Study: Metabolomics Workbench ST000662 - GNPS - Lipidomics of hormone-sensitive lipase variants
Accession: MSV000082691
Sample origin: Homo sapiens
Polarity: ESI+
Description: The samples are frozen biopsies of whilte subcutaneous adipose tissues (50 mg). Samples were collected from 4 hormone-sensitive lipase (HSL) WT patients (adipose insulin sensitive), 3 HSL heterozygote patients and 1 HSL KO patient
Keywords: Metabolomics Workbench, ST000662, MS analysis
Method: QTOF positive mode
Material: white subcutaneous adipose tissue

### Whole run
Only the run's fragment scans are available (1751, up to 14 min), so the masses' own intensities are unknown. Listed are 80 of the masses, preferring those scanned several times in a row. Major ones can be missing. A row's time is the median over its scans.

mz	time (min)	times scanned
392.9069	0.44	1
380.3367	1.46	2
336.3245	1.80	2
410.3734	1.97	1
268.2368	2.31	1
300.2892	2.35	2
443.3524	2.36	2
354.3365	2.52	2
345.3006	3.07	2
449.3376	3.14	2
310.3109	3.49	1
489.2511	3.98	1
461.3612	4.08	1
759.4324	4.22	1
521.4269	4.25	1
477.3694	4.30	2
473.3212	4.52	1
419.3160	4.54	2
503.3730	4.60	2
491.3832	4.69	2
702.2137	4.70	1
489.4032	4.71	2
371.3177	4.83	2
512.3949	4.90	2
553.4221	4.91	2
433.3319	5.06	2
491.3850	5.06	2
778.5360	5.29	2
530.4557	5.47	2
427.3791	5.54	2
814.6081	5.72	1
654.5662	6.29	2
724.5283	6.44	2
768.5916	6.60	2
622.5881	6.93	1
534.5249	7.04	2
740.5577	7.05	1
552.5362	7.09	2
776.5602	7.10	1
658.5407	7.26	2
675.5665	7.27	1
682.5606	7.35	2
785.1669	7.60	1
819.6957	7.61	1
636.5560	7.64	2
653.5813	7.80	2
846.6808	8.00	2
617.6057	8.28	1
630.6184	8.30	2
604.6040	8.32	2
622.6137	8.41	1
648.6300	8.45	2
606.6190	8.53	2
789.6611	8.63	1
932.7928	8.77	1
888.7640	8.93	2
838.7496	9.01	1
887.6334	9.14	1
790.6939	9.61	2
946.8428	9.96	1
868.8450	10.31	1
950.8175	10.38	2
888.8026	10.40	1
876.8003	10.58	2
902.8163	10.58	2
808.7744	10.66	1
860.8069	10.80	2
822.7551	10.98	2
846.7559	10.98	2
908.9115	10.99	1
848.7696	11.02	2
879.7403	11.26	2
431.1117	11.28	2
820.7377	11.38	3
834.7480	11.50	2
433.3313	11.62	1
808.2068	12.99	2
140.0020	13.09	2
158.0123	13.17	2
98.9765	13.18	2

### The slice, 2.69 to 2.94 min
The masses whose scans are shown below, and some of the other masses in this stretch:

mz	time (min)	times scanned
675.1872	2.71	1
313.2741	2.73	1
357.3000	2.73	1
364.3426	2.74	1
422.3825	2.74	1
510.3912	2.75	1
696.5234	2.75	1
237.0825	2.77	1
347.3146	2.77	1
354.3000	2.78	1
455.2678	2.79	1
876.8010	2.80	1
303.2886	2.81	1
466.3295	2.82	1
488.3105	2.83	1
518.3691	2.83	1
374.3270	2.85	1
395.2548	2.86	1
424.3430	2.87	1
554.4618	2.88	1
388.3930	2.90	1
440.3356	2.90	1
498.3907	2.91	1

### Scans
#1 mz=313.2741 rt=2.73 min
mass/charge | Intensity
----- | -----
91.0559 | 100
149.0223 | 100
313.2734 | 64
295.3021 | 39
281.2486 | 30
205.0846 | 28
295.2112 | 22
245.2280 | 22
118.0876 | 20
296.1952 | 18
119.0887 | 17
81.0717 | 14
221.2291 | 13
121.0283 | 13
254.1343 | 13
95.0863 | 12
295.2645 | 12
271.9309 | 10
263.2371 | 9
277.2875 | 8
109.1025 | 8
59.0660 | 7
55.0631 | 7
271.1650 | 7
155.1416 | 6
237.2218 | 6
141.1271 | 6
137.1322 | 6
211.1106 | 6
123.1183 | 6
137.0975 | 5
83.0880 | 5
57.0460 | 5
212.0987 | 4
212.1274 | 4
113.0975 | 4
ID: Tentative composition C19H37O3+.

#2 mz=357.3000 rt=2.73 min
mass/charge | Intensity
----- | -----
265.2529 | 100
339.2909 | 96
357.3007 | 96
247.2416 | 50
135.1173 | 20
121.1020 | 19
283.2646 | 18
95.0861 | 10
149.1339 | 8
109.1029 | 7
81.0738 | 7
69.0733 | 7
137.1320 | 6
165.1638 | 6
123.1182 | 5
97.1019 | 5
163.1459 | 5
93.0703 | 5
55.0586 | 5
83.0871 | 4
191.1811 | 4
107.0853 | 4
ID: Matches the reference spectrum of MG 18:1: C21H40O4, ion [M+H]+.
Peak assignments: 93.0703 C7H9+; 95.0861 C7H11+; 97.1019 C7H13+; 107.0853 C8H11+; 121.1020 C9H13+; 123.1182 C9H15+; 135.1173 C10H15+; 137.1320 C10H17+; 149.1339 C11H17+; 165.1638 C12H21+; 191.1811 C14H23+; 247.2416 C18H31+; 265.2529 C18H33O+ loss of C3H8O3; 283.2646 C18H35O2+ loss of C3H6O2; 339.2909 C21H39O3+ loss of H2O; 357.3007 precursor

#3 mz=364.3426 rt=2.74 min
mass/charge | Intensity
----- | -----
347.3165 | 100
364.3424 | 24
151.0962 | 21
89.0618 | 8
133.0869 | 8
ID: C20H46NO4+; most likely C20H42O4 as [M+NH4]+. No structure assigned. This scan alone may not settle the call. Confidence 0.88.
Peak assignments: 151.0962 C6H15O4+; 347.3165 C20H43O4+ loss of NH3; 364.3424 precursor
Chance of each structure for C20H42O4 [M+NH4]+: 2-[2-(2-tetradecoxyethoxy)ethoxy]ethanol, CCCCCCCCCCCCCCOCCOCCOCCO (41%); not listed (59%)

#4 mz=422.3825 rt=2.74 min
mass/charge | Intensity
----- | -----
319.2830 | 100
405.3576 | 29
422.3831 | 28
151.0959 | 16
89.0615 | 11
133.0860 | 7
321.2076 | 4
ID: C23H52NO5+; most likely C23H48O5 as [M+NH4]+. No structure assigned. Confidence 0.97.
Peak assignments: 151.0959 C6H15O4+; 319.2830 C18H39O4+; 405.3576 C23H49O5+ loss of NH3; 422.3831 precursor

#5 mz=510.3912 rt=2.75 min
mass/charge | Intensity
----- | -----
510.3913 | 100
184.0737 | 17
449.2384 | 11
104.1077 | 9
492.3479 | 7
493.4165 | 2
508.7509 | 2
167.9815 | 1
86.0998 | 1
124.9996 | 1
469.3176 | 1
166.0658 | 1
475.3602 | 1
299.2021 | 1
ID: Tentatively the lipid LPC O-18:0 (C26H56NO6P, [M+H]+). Confidence 0.68.
Peak assignments: 104.1077 C5H14NO+; 124.9996 C2H6O4P+; 184.0737 C5H15NO4P+; 510.3913 precursor

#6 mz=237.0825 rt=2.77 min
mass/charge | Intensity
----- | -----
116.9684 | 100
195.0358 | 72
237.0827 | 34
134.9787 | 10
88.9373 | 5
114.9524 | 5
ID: Reads as inorganic or metal-containing ion. Confidence 0.93.

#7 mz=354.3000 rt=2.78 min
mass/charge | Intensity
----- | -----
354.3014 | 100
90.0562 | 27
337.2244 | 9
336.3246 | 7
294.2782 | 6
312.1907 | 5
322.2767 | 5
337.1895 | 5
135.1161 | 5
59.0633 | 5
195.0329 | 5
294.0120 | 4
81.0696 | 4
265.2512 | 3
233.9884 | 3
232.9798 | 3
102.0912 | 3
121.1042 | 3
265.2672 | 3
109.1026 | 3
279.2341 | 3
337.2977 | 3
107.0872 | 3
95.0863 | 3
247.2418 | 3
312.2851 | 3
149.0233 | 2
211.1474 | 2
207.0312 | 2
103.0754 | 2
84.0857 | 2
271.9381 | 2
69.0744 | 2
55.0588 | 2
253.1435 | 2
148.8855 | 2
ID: The ion is C21H40NO3+. Confidence 0.99.
Peak assignments: 81.0696 C6H9+; 90.0562 C3H8NO2+; 95.0863 C7H11+; 102.0912 C5H12NO+; 103.0754 C5H11O2+; 109.1026 C8H13+; 135.1161 C10H15+; 247.2418 C18H31+; 279.2341 C18H31O2+ loss of C3H9NO; 294.2782 C19H36NO+ loss of C2H4O2; 322.2767 C20H36NO2+ loss of CH4O; 354.3014 precursor

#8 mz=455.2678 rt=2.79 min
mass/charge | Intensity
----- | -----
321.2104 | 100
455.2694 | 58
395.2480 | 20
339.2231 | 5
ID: Mass differences fit C2H4O2 to 395.2480. Candidate ion formulas, none certain: C21H43O8S+, score 0.12.

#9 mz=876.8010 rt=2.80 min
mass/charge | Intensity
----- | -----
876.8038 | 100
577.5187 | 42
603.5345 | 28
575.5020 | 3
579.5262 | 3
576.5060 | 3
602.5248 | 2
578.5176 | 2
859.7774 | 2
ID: triacylglycerol; TG 52:2; C55H102O6; [M+NH4]+.
Peak assignments: 575.5020 C37H67O4+; 577.5187 C37H69O4+; 578.5176 C36H68NO4+; 603.5345 C39H71O4+; 859.7774 C55H103O6+ loss of NH3; 876.8038 precursor

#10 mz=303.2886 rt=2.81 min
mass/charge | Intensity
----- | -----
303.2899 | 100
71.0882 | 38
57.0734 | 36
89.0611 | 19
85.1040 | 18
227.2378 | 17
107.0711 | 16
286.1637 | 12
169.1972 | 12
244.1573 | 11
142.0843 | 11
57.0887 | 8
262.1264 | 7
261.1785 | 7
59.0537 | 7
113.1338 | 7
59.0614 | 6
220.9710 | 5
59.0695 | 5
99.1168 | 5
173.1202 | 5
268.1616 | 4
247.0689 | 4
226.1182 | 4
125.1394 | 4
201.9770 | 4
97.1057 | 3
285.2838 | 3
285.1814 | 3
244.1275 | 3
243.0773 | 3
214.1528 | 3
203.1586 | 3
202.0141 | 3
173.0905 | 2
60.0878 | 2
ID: Fragments with one fitting formula: 113.1338 C8H17+, 107.0711 C4H11O3+, 99.1168 C7H15+, 89.0611 C4H9O2+, 59.0614 C2H7N2+. Possible markers: 89.0611 (polyethylene glycol unit).

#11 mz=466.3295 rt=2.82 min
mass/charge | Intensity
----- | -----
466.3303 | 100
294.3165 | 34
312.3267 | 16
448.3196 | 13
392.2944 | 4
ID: C23H49NO6P+; most likely C23H48NO6P as [M+H]+. No structure assigned. Confidence 0.98.
Peak assignments: 294.3165 C20H40N+; 312.3267 C20H42NO+; 392.2944 C20H43NO4P+ loss of C3H6O2; 448.3196 C23H47NO5P+ loss of H2O; 466.3303 precursor

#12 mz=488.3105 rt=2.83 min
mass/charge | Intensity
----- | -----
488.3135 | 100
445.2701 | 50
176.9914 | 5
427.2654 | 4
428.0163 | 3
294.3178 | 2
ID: Appears at about the same time as scan 11, and the two masses fit one molecule, C23H48NO6P, as [M+H]+ there and [M+Na]+ here. Likely the lipid LPE O-18:1 (C23H48NO6P, [M+Na]+). Another ion of the same compound would help confirm this. Confidence 0.89.
Peak assignments: 294.3178 C20H40N+; 445.2701 C21H43NaO6P+ loss of C2H5N; 488.3135 precursor

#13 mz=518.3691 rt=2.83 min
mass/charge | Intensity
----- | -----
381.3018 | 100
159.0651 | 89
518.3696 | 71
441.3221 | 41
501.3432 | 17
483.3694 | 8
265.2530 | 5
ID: [M+NH4]+ of C27H48O8; a weak lead is 2,3-diacetyloxypropyl 12-acetyloxyoctadecanoate, CCCCCCC(CCCCCCCCCCC(=O)OCC(COC(C)=O)OC(C)=O)OC(C)=O or something close to it. Confidence 0.52.
Peak assignments: 159.0651 C7H11O4+; 265.2530 C18H33O+; 381.3018 C23H41O4+; 441.3221 C25H45O6+ loss of C2H7NO2; 501.3432 C27H49O8+ loss of NH3; 518.3696 precursor
Chance of each structure for C27H48O8 [M+NH4]+: 2,3-diacetyloxypropyl 12-acetyloxyoctadecanoate, CCCCCCC(CCCCCCCCCCC(=O)OCC(COC(C)=O)OC(C)=O)OC(C)=O (39%); 1,3-diacetyloxypropan-2-yl 12-acetyloxyoctadecanoate, CCCCCCC(CCCCCCCCCCC(=O)OC(COC(C)=O)COC(C)=O)OC(C)=O (7%); 2,3-diacetyloxypropyl 10-acetyloxyoctadecanoate, CCCCCCCCC(CCCCCCCCC(=O)OCC(COC(C)=O)OC(C)=O)OC(C)=O (4%); not listed (50%)

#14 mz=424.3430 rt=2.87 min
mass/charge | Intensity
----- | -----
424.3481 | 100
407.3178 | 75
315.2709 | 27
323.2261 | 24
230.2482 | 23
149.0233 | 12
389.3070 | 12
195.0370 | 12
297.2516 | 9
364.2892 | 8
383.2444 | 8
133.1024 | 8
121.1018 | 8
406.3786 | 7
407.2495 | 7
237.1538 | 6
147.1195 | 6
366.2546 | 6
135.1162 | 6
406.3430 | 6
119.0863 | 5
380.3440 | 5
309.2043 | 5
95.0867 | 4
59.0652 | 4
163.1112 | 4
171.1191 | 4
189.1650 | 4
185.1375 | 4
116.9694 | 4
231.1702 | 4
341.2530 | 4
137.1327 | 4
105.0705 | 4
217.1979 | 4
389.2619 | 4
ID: Mass differences fit NH3 to 407.3178, H2O + NH3 to 389.3070. Fragments with one fitting formula: 137.1327 C10H17+, 133.1024 C10H13+, 121.1018 C9H13+, 119.0863 C9H11+, 95.0867 C7H11+.

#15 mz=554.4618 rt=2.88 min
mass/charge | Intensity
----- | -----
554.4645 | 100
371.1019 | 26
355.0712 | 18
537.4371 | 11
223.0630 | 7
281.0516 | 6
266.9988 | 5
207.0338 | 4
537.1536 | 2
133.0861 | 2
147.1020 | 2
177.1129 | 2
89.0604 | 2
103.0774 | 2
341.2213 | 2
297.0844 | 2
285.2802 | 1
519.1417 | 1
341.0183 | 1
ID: Mass differences fit NH3 to 537.4371. Fragments with one fitting formula: 89.0604 C4H9O2+.

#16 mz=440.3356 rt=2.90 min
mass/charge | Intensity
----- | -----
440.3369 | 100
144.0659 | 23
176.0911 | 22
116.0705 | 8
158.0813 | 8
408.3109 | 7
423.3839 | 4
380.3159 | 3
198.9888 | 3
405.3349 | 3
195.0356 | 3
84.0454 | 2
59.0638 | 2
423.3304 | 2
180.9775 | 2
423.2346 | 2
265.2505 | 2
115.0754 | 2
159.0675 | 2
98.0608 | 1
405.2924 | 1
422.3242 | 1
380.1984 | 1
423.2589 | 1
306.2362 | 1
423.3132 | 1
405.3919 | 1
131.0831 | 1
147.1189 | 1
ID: C25H46NO5+ fits the precursor's mass; [M+H]+ of C25H45NO5. Structure not assigned.
Peak assignments: 84.0454 C4H6NO+; 98.0608 C5H8NO+; 115.0754 C6H11O2+; 116.0705 C5H10NO2+; 144.0659 C6H10NO3+; 158.0813 C7H12NO3+; 176.0911 C7H14NO4+; 380.3159 C23H42NO3+ loss of C2H4O2; 408.3109 C24H42NO4+ loss of CH4O; 423.3132 C25H43O5+ loss of NH3; 440.3369 precursor

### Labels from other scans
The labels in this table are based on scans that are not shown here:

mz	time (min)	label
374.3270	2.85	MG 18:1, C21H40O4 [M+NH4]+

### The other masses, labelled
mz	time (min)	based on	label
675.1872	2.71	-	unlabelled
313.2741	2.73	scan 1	tentatively C19H37O3+
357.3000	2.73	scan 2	putatively MG 18:1, C21H40O4 [M+H]+
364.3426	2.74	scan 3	probably C20H42O4 [M+NH4]+
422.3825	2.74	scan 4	probably C23H48O5 [M+NH4]+
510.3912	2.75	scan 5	tentatively LPC O-18:0, C26H56NO6P [M+H]+
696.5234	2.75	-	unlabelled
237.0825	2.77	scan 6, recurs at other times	probably an inorganic or metal-containing ion (perhaps background, or a peak's tail)
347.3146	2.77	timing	probably [M+H]+ of the molecule that gives 364.3426 (C20H42O4)
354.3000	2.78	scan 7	C21H40NO3+
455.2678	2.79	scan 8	unlabelled
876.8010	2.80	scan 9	TG 52:2, C55H102O6 [M+NH4]+
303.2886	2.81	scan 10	unlabelled
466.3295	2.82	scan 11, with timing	probably [M+H]+ of the molecule that gives 488.3105 (likely LPE O-18:1)
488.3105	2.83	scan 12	likely LPE O-18:1, C23H48NO6P [M+Na]+
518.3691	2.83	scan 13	tentatively 2,3-diacetyloxypropyl 12-acetyloxyoctadecanoate or an isomer, C27H48O8 [M+NH4]+
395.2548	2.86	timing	probably [M+K]+ of the molecule that gives 374.3270 (MG 18:1)
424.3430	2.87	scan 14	unlabelled
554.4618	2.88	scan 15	unlabelled
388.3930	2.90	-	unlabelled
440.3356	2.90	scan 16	probably C25H45NO5 [M+H]+
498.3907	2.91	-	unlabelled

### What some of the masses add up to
- At 2.74 min, 2 masses probably come from one molecule, C20H42O4: 364.3426 [M+NH4]+ and 347.3146 [M+H]+.
- At 2.83 min, 2 masses probably come from one molecule, likely LPE O-18:1 (C23H48NO6P): 488.3105 [M+Na]+ and 466.3295 [M+H]+.
- At 2.85 min, 2 masses probably come from one molecule, MG 18:1 (C21H40O4): 374.3270 [M+NH4]+ and 395.2548 [M+K]+.